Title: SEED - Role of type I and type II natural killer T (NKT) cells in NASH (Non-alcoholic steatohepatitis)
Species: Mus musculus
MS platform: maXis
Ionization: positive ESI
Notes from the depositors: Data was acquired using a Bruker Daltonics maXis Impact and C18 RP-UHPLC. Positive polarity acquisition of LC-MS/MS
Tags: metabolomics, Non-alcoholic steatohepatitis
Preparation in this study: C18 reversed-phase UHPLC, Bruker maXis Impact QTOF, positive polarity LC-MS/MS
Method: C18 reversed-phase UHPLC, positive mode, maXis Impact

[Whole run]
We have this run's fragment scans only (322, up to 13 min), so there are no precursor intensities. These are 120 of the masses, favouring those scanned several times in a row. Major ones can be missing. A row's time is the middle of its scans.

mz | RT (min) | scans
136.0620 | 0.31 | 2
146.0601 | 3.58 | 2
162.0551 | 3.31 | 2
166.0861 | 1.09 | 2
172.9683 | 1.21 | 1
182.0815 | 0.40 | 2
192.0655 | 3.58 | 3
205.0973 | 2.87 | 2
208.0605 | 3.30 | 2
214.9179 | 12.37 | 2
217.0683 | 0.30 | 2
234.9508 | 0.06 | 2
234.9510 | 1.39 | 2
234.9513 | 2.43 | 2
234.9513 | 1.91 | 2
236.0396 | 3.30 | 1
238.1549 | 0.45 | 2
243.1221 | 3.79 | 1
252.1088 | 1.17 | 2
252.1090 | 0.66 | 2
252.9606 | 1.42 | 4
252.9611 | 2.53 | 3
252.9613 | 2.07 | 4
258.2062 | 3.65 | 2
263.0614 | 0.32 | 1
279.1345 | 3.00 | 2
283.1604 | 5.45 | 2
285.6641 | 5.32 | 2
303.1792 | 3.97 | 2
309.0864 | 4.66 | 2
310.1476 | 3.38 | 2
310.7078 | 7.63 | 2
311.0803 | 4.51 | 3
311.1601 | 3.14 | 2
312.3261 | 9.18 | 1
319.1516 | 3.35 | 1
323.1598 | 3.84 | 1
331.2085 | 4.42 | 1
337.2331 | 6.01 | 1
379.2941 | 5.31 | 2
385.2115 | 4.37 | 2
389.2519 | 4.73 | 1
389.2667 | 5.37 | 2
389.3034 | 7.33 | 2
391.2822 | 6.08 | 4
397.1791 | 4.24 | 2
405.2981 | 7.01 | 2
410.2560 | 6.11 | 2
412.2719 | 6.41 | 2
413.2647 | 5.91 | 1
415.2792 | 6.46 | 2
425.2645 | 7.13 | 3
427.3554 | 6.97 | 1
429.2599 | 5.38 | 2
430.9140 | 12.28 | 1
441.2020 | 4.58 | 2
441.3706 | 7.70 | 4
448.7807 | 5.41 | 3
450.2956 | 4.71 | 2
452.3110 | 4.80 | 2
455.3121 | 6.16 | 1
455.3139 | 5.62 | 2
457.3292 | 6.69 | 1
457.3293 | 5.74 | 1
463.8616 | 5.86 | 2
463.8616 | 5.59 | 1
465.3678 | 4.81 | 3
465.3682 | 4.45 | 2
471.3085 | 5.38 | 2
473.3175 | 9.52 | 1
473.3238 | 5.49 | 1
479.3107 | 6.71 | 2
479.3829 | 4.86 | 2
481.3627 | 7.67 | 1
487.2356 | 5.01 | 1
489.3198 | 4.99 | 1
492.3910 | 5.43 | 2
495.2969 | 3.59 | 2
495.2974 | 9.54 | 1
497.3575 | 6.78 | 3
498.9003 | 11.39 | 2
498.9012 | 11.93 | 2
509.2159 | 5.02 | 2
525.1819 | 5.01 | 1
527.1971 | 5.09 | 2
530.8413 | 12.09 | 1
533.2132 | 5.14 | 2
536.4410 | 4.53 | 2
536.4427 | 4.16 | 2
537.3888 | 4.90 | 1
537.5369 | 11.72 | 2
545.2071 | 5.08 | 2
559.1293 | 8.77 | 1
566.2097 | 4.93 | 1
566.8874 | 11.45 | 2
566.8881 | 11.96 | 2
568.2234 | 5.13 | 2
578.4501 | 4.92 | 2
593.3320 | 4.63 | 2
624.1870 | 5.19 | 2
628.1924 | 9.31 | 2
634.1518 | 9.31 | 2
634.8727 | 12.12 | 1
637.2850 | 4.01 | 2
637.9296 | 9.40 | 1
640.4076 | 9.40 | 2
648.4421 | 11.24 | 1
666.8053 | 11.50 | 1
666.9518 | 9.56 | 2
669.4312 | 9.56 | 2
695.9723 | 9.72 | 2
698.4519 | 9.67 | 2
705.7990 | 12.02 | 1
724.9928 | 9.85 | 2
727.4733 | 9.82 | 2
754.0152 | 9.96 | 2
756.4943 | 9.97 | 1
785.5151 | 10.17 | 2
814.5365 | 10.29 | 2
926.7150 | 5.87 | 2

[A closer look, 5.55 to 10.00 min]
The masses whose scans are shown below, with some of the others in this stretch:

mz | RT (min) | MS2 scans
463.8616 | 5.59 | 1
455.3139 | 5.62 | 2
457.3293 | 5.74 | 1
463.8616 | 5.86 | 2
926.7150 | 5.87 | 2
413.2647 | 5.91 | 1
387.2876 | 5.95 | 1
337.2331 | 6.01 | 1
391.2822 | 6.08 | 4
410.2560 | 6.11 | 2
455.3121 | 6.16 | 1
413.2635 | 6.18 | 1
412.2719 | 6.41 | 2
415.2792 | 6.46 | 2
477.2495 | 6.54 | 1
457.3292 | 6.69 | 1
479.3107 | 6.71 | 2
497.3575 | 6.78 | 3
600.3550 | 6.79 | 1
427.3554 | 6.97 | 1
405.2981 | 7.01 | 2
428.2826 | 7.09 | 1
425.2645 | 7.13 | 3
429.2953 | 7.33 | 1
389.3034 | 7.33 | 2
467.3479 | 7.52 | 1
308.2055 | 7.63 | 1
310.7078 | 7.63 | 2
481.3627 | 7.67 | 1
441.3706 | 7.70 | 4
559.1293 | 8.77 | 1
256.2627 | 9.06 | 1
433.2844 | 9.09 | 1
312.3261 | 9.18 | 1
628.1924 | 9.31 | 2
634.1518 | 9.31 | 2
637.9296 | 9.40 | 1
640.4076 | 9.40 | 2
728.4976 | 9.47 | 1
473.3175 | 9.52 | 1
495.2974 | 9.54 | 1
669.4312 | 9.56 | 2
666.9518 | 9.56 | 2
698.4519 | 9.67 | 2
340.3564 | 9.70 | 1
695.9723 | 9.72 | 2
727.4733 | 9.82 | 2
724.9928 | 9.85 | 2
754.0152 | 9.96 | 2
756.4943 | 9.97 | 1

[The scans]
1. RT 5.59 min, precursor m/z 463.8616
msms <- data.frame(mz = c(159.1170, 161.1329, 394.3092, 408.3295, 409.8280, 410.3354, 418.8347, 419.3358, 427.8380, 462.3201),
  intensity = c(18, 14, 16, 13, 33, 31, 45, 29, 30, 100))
Neutral losses: 2 H2O to 427.8380, 3 H2O to 409.8280.

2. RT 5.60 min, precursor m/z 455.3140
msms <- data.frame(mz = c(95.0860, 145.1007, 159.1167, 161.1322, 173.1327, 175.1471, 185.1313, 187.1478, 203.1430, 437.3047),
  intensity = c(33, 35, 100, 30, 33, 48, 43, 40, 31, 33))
Composition C29H43O4+; not identified further. Estimated probability 0.99.
Assigned peaks:
- 95.0860 C7H11+
- 145.1007 C11H13+
- 159.1167 C12H15+
- 161.1322 C12H17+
- 173.1327 C13H17+
- 175.1471 C13H19+
- 185.1313 C14H17+
- 187.1478 C14H19+
- 203.1430 C14H19O+
- 437.3047 C29H41O3+ (H2O lost)

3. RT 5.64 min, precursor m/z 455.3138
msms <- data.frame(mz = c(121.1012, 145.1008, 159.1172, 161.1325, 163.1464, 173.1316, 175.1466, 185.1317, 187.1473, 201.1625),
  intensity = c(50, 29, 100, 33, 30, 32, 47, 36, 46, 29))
Composition C29H43O4+; not identified further. Estimated probability 1.00.
Assigned peaks:
- 121.1012 C9H13+
- 145.1008 C11H13+
- 159.1172 C12H15+
- 161.1325 C12H17+
- 163.1464 C12H19+
- 173.1316 C13H17+
- 175.1466 C13H19+
- 185.1317 C14H17+
- 187.1473 C14H19+
- 201.1625 C15H21+

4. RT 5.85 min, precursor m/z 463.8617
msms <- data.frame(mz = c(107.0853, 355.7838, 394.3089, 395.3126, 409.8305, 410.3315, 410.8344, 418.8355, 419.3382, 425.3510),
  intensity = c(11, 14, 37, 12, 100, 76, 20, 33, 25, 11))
Neutral losses: 3 H2O to 409.8305.

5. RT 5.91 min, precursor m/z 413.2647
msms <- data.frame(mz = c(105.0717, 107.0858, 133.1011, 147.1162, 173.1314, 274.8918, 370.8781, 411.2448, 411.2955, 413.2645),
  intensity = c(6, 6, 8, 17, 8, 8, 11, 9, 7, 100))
[M+Na]+ of C24H38O4; best candidate, uncertain: 12-Ketolithocholic acid, CC(CCC(=O)O)C1CCC2C3CCC4CC(O)CCC4(C)C3CC(=O)C12C. Estimated probability 0.50. Likely class: Steroids and steroid derivatives. A better scan would help confirm this.
Candidates for C24H38O4 [M+Na]+, with the chance of each:
- 12-Ketolithocholic acid, CC(CCC(=O)O)C1CCC2C3CCC4CC(O)CCC4(C)C3CC(=O)C12C 50%
- 3a,7k-chenodeoxy-cholic-acid, CC(CCC(=O)O)C1CCC2C3C(=O)CC4CC(O)CCC4(C)C3CCC12C 9%
- 7beta-Hydroxy-12-oxo-5beta-cholan-24-oic Acid, CC(CCC(=O)O)C1CCC2C3C(O)CC4CCCCC4(C)C3CC(=O)C12C 3%
- none of these 38%
Assigned peaks:
- 105.0717 C8H9+
- 107.0858 C8H11+
- 133.1011 C10H13+
- 413.2645 C24H38NaO4+ precursor

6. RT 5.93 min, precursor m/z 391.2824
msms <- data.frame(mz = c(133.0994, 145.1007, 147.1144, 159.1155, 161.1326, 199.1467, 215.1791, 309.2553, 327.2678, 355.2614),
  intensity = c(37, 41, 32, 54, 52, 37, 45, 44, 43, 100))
Likely formula C24H38O4 ([M+H]+, ion C24H39O4+). Estimated probability 0.79. Likely class: Steroids and steroid derivatives.
Candidates, with the chance of each:
- CC(CCC(=O)O)C1CCC2C3CC(=O)C4CC(O)CCC4(C)C3CCC12C as [M+H]+ 16%
- 3beta,7beta-Dihydroxychol-5-en-24-oic Acid, CC(CCC(=O)O)C1CCC2C3C(O)C=C4CC(O)CCC4(C)C3CCC12C as [M+H]+ 6%
- Muricholic acid, CC(CCC(=O)O)C1CCC2C3C(O)C(O)C4CC(O)CCC4(C)C3CCC12C as [M+H-H2O]+ 4%
- 12alpha-hydroxy-3-oxo-5beta-cholan-24-oate, CC(CCC(=O)O)C1CCC2C3CCC4CC(=O)CCC4(C)C3CC(O)C12C as [M+H]+ 4%
- none of these 70%
Assigned peaks:
- 133.0994 C10H13+
- 145.1007 C11H13+
- 159.1155 C12H15+
- 161.1326 C12H17+
- 199.1467 C15H19+ (C9H20O4 lost)
- 215.1791 C16H23+ (C8H16O4 lost)
- 309.2553 C23H33+
- 327.2678 C23H35O+ (CH2O2 + H2O lost)
- 355.2614 C24H35O2+ (2 H2O lost)

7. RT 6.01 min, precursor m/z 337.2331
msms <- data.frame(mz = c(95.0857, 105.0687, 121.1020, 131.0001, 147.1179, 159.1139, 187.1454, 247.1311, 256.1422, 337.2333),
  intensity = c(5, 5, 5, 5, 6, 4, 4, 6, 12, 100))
Likely formula C18H34O4 ([M+Na]+, ion C18H34NaO4+). This ion alone may not settle the call. Estimated probability 0.74.
Assigned peaks:
- 95.0857 C7H11+
- 121.1020 C9H13+
- 147.1179 C11H15+
- 337.2333 C18H34NaO4+ precursor

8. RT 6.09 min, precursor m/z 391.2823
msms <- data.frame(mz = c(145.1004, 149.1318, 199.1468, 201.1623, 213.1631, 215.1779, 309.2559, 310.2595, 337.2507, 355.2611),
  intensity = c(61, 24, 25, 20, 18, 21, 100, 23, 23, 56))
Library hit: 12-Ketolithocholic acid; C24H38O4; [M+H]+; CC(CCC(=O)O)C1CCC2C3CCC4CC(O)CCC4(C)C3CC(=O)C12C. (Lipids and lipid-like molecules > Steroids and steroid derivatives).
Assigned peaks:
- 145.1004 C11H13+
- 149.1318 C11H17+
- 199.1468 C15H19+ (C9H20O4 lost)
- 201.1623 C15H21+ (C9H18O4 lost)
- 213.1631 C16H21+ (C8H18O4 lost)
- 215.1779 C16H23+ (C8H16O4 lost)
- 309.2559 C23H33+
- 337.2507 C24H33O+ (3 H2O lost)
- 355.2611 C24H35O2+ (2 H2O lost)

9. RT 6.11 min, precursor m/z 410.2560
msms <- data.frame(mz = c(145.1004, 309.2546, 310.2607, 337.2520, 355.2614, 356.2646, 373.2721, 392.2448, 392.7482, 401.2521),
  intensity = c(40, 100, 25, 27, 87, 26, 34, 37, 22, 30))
Neutral losses: H2O to 392.2448.

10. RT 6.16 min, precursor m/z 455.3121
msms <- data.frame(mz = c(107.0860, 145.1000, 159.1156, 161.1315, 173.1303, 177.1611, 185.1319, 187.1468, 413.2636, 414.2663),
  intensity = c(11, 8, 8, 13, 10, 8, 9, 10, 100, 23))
Tentative composition C29H43O4+. A better scan would help confirm this. Estimated probability 0.85.
Assigned peaks:
- 107.0860 C8H11+
- 145.1000 C11H13+
- 159.1156 C12H15+
- 161.1315 C12H17+
- 173.1303 C13H17+
- 185.1319 C14H17+
- 187.1468 C14H19+
- 413.2636 C26H37O4+ (C3H6 lost)

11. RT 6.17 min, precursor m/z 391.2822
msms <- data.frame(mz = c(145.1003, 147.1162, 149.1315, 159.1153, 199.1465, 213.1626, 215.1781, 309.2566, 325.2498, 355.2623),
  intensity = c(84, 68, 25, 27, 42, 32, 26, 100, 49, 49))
C24H38O4, seen as [M+H]+. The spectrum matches 12-Ketolithocholic acid, CC(CCC(=O)O)C1CCC2C3CCC4CC(O)CCC4(C)C3CC(=O)C12C (MSI level 2). (Lipids and lipid-like molecules / Steroids and steroid derivatives).
Assigned peaks:
- 145.1003 C11H13+
- 147.1162 C11H15+
- 149.1315 C11H17+
- 159.1153 C12H15+
- 199.1465 C15H19+ (C9H20O4 lost)
- 213.1626 C16H21+ (C8H18O4 lost)
- 215.1781 C16H23+ (C8H16O4 lost)
- 309.2566 C23H33+
- 355.2623 C24H35O2+ (2 H2O lost)

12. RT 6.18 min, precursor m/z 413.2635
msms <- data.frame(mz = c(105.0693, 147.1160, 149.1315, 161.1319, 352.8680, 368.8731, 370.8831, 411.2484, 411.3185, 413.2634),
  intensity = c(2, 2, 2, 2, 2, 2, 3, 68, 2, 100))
Tentative composition C24H38NaO4+. A better scan would help confirm this.

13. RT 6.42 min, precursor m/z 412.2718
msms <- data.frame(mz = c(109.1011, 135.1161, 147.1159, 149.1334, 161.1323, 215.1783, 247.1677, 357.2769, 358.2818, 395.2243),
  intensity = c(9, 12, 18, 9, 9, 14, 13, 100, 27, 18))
Fragments with one fitting formula: 149.1334 C11H17+.

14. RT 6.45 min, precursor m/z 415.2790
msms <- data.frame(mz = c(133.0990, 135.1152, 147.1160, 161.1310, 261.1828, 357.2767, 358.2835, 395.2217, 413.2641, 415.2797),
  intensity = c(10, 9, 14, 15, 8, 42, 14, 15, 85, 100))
Composition C24H40NaO4+; not identified further. Estimated probability 1.00. Likely class: Steroids and steroid derivatives.

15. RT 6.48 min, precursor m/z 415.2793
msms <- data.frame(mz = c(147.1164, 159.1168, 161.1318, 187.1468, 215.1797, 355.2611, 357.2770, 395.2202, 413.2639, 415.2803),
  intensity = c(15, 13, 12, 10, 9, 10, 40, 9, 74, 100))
Composition C24H40NaO4+; not identified further. Estimated probability 1.00. Likely class: Steroids and steroid derivatives.
Assigned peaks:
- 147.1164 C11H15+
- 159.1168 C12H15+
- 215.1797 C16H23+
- 355.2611 C22H36NaO2+ (C2H4O2 lost)
- 415.2803 C24H40NaO4+ precursor

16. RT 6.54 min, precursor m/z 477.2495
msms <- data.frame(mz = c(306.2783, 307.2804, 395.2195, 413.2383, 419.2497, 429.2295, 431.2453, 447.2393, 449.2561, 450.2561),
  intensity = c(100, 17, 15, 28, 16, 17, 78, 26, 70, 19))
Neutral losses: CO to 449.2561, CH2O to 447.2393, CH2O2 to 431.2453. Tentative formulas, best first: C25H38N2O5P+ 0.16.

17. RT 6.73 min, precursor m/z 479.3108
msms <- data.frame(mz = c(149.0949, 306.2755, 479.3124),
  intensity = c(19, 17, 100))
Composition C29H44NaO4+; not identified further. This ion alone may not settle the call. Estimated probability 0.98.

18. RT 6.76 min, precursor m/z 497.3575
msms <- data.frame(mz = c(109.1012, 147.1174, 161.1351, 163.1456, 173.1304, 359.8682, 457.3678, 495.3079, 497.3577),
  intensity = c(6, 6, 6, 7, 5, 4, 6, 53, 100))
Tentative composition C32H49O4+. A better scan would help confirm this.

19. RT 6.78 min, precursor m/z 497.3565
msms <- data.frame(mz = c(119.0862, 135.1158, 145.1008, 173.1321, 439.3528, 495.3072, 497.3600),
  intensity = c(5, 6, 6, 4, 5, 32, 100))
Tentative composition C30H50NaO4+. A better scan would help confirm this.

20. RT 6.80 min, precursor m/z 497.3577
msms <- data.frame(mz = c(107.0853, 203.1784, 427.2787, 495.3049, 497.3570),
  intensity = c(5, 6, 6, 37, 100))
Tentative composition C30H50NaO4+. A better scan would help confirm this.

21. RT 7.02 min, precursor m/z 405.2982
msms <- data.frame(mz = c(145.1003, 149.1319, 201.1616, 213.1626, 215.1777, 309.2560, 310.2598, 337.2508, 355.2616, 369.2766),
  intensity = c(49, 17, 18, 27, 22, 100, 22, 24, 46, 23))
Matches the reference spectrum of methyl (3alpha)-3-hydroxy-12-oxocholan-24-oate. Formula C25H40O4, ion [M+H]+, structure COC(=O)CCC(C)C1CCC2C3CCC4CC(O)CCC4(C)C3CC(=O)C12C. A positional isomer or stereoisomer could give the same spectrum. (Steroids and steroid derivatives).
Assigned peaks:
- 145.1003 C11H13+
- 149.1319 C11H17+
- 201.1616 C15H21+
- 213.1626 C16H21+ (C9H20O4 lost)
- 215.1777 C16H23+ (C9H18O4 lost)
- 309.2560 C23H33+
- 337.2508 C24H33O+
- 355.2616 C24H35O2+
- 369.2766 C25H37O2+ (2 H2O lost)

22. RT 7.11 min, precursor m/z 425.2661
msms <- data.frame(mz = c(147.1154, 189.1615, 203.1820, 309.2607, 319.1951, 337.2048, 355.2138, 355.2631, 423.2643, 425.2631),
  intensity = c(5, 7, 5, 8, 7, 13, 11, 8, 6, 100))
Tentative composition C25H38NaO4+. A better scan would help confirm this.

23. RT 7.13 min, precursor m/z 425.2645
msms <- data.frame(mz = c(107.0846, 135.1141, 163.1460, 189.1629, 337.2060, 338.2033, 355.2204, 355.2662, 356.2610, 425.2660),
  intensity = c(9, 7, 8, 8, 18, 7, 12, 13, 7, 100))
Tentative composition C25H38NaO4+. A better scan would help confirm this. Estimated probability 0.76.
Assigned peaks:
- 355.2204 C21H32NaO3+ (C4H6O lost)
- 355.2662 C24H35O2+ (CH3NaO2 lost)
- 425.2660 C25H38NaO4+ precursor

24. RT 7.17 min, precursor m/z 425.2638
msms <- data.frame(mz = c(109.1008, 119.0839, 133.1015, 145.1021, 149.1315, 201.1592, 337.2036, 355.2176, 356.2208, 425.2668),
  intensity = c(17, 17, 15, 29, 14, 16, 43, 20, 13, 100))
Tentative composition C25H38NaO4+. A better scan would help confirm this. Estimated probability 0.76.
Assigned peaks:
- 109.1008 C8H13+
- 133.1015 C10H13+
- 145.1021 C11H13+
- 425.2668 C25H38NaO4+ precursor

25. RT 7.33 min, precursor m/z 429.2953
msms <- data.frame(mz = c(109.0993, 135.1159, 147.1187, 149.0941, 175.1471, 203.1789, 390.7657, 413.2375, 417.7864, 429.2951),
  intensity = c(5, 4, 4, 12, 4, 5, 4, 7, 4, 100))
Tentative composition C25H42NaO4+. A better scan would help confirm this. Estimated probability 0.68.
Candidates for C25H42O4 [M+Na]+, with the chance of each:
- Homochenodeoxycholic acid, CC(CCCC(=O)O)C1CCC2C3C(O)CC4CC(O)CCC4(C)C3CCC12C 4%
- Methyl Deoxycholate, COC(=O)CCC(C)C1CCC2C3CCC4CC(O)CCC4(C)C3CC(O)C12C 4%
- COC(=O)CCC(C)C1CCC2C3C(O)CC4CC(O)CCC4(C)C3CCC12C 3%
- COC(=O)CCC(C)C1CCC2C3CC(O)C4CC(O)CCC4(C)C3CCC12C 3%
- none of these 86%

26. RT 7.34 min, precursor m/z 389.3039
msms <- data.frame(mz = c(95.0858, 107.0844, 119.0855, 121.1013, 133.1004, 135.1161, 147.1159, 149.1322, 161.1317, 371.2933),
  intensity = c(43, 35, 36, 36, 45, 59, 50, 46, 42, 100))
Composition C25H41O3+; not identified further. Estimated probability 1.00. Likely class: Steroids and steroid derivatives.
Candidates for C25H42O4 [M+H-H2O]+, with the chance of each:
- Methyl Deoxycholate, COC(=O)CCC(C)C1CCC2C3CCC4CC(O)CCC4(C)C3CC(O)C12C 23%
- COC1CCC2(C)C(CCC3C2CC(O)C2(C)C(C(C)CCC(=O)O)CCC32)C1 3%
- none of these 74%
Assigned peaks:
- 95.0858 C7H11+
- 107.0844 C8H11+
- 119.0855 C9H11+
- 121.1013 C9H13+
- 133.1004 C10H13+
- 135.1161 C10H15+
- 147.1159 C11H15+
- 149.1322 C11H17+
- 161.1317 C12H17+
- 371.2933 C25H39O2+ (H2O lost)

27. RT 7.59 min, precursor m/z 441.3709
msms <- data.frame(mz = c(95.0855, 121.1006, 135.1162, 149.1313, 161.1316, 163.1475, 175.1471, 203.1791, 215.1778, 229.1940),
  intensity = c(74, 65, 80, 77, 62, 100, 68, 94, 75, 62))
Soyaspongenol C, C30H48O2, [M+H]+, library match (level 2). SMILES C1CC2(C)C(CCC3(C)C2CC=C2C4CC(C)(C)C=CC4(C)CCC23C)C(C)(CO)C1O No standard was run, so an isomer is possible. Belongs to Lipids and lipid-like molecules > Prenol lipids.
Assigned peaks:
- 95.0855 C7H11+
- 121.1006 C9H13+
- 135.1162 C10H15+
- 149.1313 C11H17+
- 161.1316 C12H17+
- 163.1475 C12H19+
- 175.1471 C13H19+
- 203.1791 C15H23+
- 215.1778 C16H23+
- 229.1940 C17H25+

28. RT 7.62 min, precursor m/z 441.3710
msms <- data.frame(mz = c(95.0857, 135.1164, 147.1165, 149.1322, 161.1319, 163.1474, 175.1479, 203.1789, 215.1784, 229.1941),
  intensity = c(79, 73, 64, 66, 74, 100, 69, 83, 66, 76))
C30H48O2, seen as [M+H]+. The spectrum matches Soyaspongenol C, CC1(C)C=CC2(C)CCC3(C)C(=CCC4C5(C)CCC(O)C(C)(CO)C5CCC43C)C2C1 (MSI level 2). Class: Lipids and lipid-like molecules > Prenol lipids.
Assigned peaks:
- 95.0857 C7H11+
- 135.1164 C10H15+
- 147.1165 C11H15+
- 149.1322 C11H17+
- 161.1319 C12H17+
- 163.1474 C12H19+
- 175.1479 C13H19+
- 203.1789 C15H23+
- 215.1784 C16H23+
- 229.1941 C17H25+

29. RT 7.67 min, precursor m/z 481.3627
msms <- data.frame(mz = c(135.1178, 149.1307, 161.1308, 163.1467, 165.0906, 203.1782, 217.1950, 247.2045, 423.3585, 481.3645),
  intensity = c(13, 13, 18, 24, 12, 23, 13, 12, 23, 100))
Likely formula C30H50O3 ([M+Na]+, ion C30H50NaO3+). Estimated probability 0.84.
Assigned peaks:
- 135.1178 C10H15+
- 165.0906 C10H13O2+
- 481.3645 C30H50NaO3+ precursor

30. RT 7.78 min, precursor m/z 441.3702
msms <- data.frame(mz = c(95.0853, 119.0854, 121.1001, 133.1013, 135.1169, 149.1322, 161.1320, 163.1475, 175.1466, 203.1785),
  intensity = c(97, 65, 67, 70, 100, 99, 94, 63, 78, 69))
Appears at about the same time as scan 29, and together they fit one molecule, C30H50O3, as [M+Na]+ there and [M+H-H2O]+ here. Without that clue: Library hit: Soyaspongenol C; C30H48O2; [M+H]+; CC1(C)C=CC2(C)CCC3(C)C(=CCC4C5(C)CCC(O)C(C)(CO)C5CCC43C)C2C1. A positional isomer or stereoisomer could give the same spectrum. Class: Prenol lipids.
Assigned peaks:
- 95.0853 C7H11+
- 119.0854 C9H11+
- 121.1001 C9H13+
- 133.1013 C10H13+
- 135.1169 C10H15+
- 149.1322 C11H17+
- 161.1320 C12H17+
- 163.1475 C12H19+
- 175.1466 C13H19+
- 203.1785 C15H23+

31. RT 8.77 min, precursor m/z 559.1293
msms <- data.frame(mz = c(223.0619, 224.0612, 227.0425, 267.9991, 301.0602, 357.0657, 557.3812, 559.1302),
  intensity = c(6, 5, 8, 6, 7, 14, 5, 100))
Reads as siloxane background ion. A better scan would help confirm this. Estimated probability 0.93.

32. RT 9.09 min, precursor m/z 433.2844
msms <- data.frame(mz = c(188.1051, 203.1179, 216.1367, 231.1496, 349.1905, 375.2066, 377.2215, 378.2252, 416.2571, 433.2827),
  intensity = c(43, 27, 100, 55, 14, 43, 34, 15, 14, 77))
Likely CCOc1ccc2c(c1)C(C)=CC(C)(C)N2c1cc(OCC)cc2c1NC(C)(C)C=C2C (C28H36N2O2, [M+H]+). Estimated probability 0.70. Likely class: Quinolines and derivatives.
Candidates for C28H36N2O2 [M+H]+, with the chance of each:
- CCOc1ccc2c(c1)C(C)=CC(C)(C)N2c1cc(OCC)cc2c1NC(C)(C)C=C2C 70%
- none of these 30%
Assigned peaks:
- 188.1051 C12H14NO+
- 203.1179 C12H15N2O+
- 216.1367 C14H18NO+
- 231.1496 C14H19N2O+
- 349.1905 C22H25N2O2+ (C6H12 lost)
- 375.2066 C24H27N2O2+ (C4H10 lost)
- 377.2215 C24H29N2O2+ (C4H8 lost)
- 416.2571 C28H34NO2+ (NH3 lost)
- 433.2827 C28H37N2O2+ precursor

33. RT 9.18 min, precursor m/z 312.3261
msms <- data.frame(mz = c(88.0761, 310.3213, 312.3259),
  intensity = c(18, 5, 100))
Likely formula C20H41NO ([M+H]+, ion C20H42NO+). Estimated probability 0.77.
Candidates for C20H41NO [M+H]+, with the chance of each:
- 4-hexadecylmorpholine, CCCCCCCCCCCCCCCCN1CCOCC1 34%
- none of these 66%
Assigned peaks:
- 88.0761 C4H10NO+

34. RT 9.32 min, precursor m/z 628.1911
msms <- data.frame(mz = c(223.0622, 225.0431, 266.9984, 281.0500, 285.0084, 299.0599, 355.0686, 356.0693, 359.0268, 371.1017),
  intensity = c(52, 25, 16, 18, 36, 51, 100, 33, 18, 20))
Precursor ion composition C27H34NO16+; no structure assigned.
Assigned peaks:
- 266.9984 C7H7O11+
- 281.0500 C9H13O10+
- 285.0084 C7H9O12+
- 299.0599 C9H15O11+

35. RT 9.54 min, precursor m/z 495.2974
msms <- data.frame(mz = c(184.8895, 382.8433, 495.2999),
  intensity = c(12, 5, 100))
Tentative composition C33H39N2O2+. A better scan would help confirm this.

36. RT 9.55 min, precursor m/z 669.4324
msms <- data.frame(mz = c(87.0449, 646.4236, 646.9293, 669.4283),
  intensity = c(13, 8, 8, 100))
Tentative composition C40H61O8+. A better scan would help confirm this.

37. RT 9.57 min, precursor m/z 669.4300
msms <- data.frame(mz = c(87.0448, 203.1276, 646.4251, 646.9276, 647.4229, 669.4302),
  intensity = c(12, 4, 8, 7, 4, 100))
Tentative composition C40H61O8+. A better scan would help confirm this.

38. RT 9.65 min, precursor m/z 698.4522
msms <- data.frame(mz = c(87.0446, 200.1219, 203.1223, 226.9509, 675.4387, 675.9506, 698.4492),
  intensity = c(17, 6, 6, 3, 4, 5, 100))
Reads as siloxane background ion. A better scan would help confirm this. Estimated probability 0.92.

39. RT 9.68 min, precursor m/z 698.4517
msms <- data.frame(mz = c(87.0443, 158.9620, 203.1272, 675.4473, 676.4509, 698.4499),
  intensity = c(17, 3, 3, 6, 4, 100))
Reads as siloxane background ion. A better scan would help confirm this. Estimated probability 0.93.

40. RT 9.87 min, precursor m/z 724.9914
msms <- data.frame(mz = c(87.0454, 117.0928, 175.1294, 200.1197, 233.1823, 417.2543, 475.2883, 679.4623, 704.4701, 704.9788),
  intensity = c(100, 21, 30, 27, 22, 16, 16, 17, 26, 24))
Fragments with one fitting formula: 117.0928 C6H13O2+, 87.0454 C4H7O2+.

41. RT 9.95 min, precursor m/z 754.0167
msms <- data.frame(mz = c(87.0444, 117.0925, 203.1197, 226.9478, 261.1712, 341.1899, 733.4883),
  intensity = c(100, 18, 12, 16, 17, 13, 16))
Fragments with one fitting formula: 117.0925 C6H13O2+, 87.0444 C4H7O2+.

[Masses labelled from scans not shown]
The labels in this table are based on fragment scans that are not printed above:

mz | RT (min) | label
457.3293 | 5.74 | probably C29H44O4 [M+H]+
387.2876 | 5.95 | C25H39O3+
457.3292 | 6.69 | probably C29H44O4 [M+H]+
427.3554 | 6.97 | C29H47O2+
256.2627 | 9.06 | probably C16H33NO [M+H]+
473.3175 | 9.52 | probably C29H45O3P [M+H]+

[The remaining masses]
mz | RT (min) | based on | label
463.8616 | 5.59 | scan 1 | not assigned
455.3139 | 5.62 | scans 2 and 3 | C29H43O4+
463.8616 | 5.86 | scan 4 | not assigned
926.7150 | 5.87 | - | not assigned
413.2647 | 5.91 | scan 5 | tentatively 12-Ketolithocholic acid, C24H38O4 [M+Na]+
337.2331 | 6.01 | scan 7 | probably C18H34O4 [M+Na]+
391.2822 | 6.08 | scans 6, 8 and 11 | putatively 12-Ketolithocholic acid, C24H38O4 [M+H]+
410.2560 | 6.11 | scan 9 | not assigned
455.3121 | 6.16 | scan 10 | tentatively C29H43O4+
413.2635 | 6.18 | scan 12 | tentatively C24H38NaO4+
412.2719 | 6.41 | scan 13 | not assigned
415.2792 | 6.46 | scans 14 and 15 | C24H40NaO4+
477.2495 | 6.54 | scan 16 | not assigned
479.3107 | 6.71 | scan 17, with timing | probably [M+Na]+ of the molecule that gives 457.3292 (C29H44O4)
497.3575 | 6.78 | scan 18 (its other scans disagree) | tentatively C32H49O4+
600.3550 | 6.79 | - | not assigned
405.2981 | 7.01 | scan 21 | putatively methyl (3alpha)-3-hydroxy-12-oxocholan-24-oate, C25H40O4 [M+H]+
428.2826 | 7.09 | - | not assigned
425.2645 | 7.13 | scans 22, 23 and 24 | tentatively C25H38NaO4+
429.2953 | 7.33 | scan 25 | tentatively C25H42NaO4+
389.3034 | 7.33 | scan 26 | C25H41O3+
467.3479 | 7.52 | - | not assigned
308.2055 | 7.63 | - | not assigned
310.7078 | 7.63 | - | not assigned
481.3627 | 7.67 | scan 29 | probably C30H50O3 [M+Na]+
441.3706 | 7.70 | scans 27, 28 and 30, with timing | putatively Soyaspongenol C, C30H48O2 [M+H]+, though it may just be [M+H-H2O]+ of the molecule that gives 481.3627 (C30H50O3)
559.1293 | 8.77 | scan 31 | probably a siloxane background ion
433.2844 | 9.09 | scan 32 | likely CCOc1ccc2c(c1)C(C)=CC(C)(C)N2c1cc(OCC)cc2c1NC(C)(C)C=C2C, C28H36N2O2 [M+H]+, usually a lab contaminant
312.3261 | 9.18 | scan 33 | probably C20H41NO [M+H]+
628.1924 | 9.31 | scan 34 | C27H34NO16+
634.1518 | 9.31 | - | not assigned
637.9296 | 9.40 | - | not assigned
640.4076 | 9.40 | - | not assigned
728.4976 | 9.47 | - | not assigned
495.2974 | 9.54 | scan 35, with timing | tentatively C33H39N2O2+, though it may just be [M+Na]+ of the molecule that gives 473.3175 (C29H45O3P)
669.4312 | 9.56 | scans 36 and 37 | tentatively C40H61O8+
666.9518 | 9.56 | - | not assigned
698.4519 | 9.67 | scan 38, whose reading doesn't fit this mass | not assigned
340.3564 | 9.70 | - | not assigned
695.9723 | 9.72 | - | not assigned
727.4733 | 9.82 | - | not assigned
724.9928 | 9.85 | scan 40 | not assigned
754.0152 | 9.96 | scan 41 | not assigned
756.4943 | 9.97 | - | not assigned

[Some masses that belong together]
- At 6.69 min, 2 masses probably come from one molecule, C29H44O4: 457.3292 [M+H]+ and 479.3107 [M+Na]+.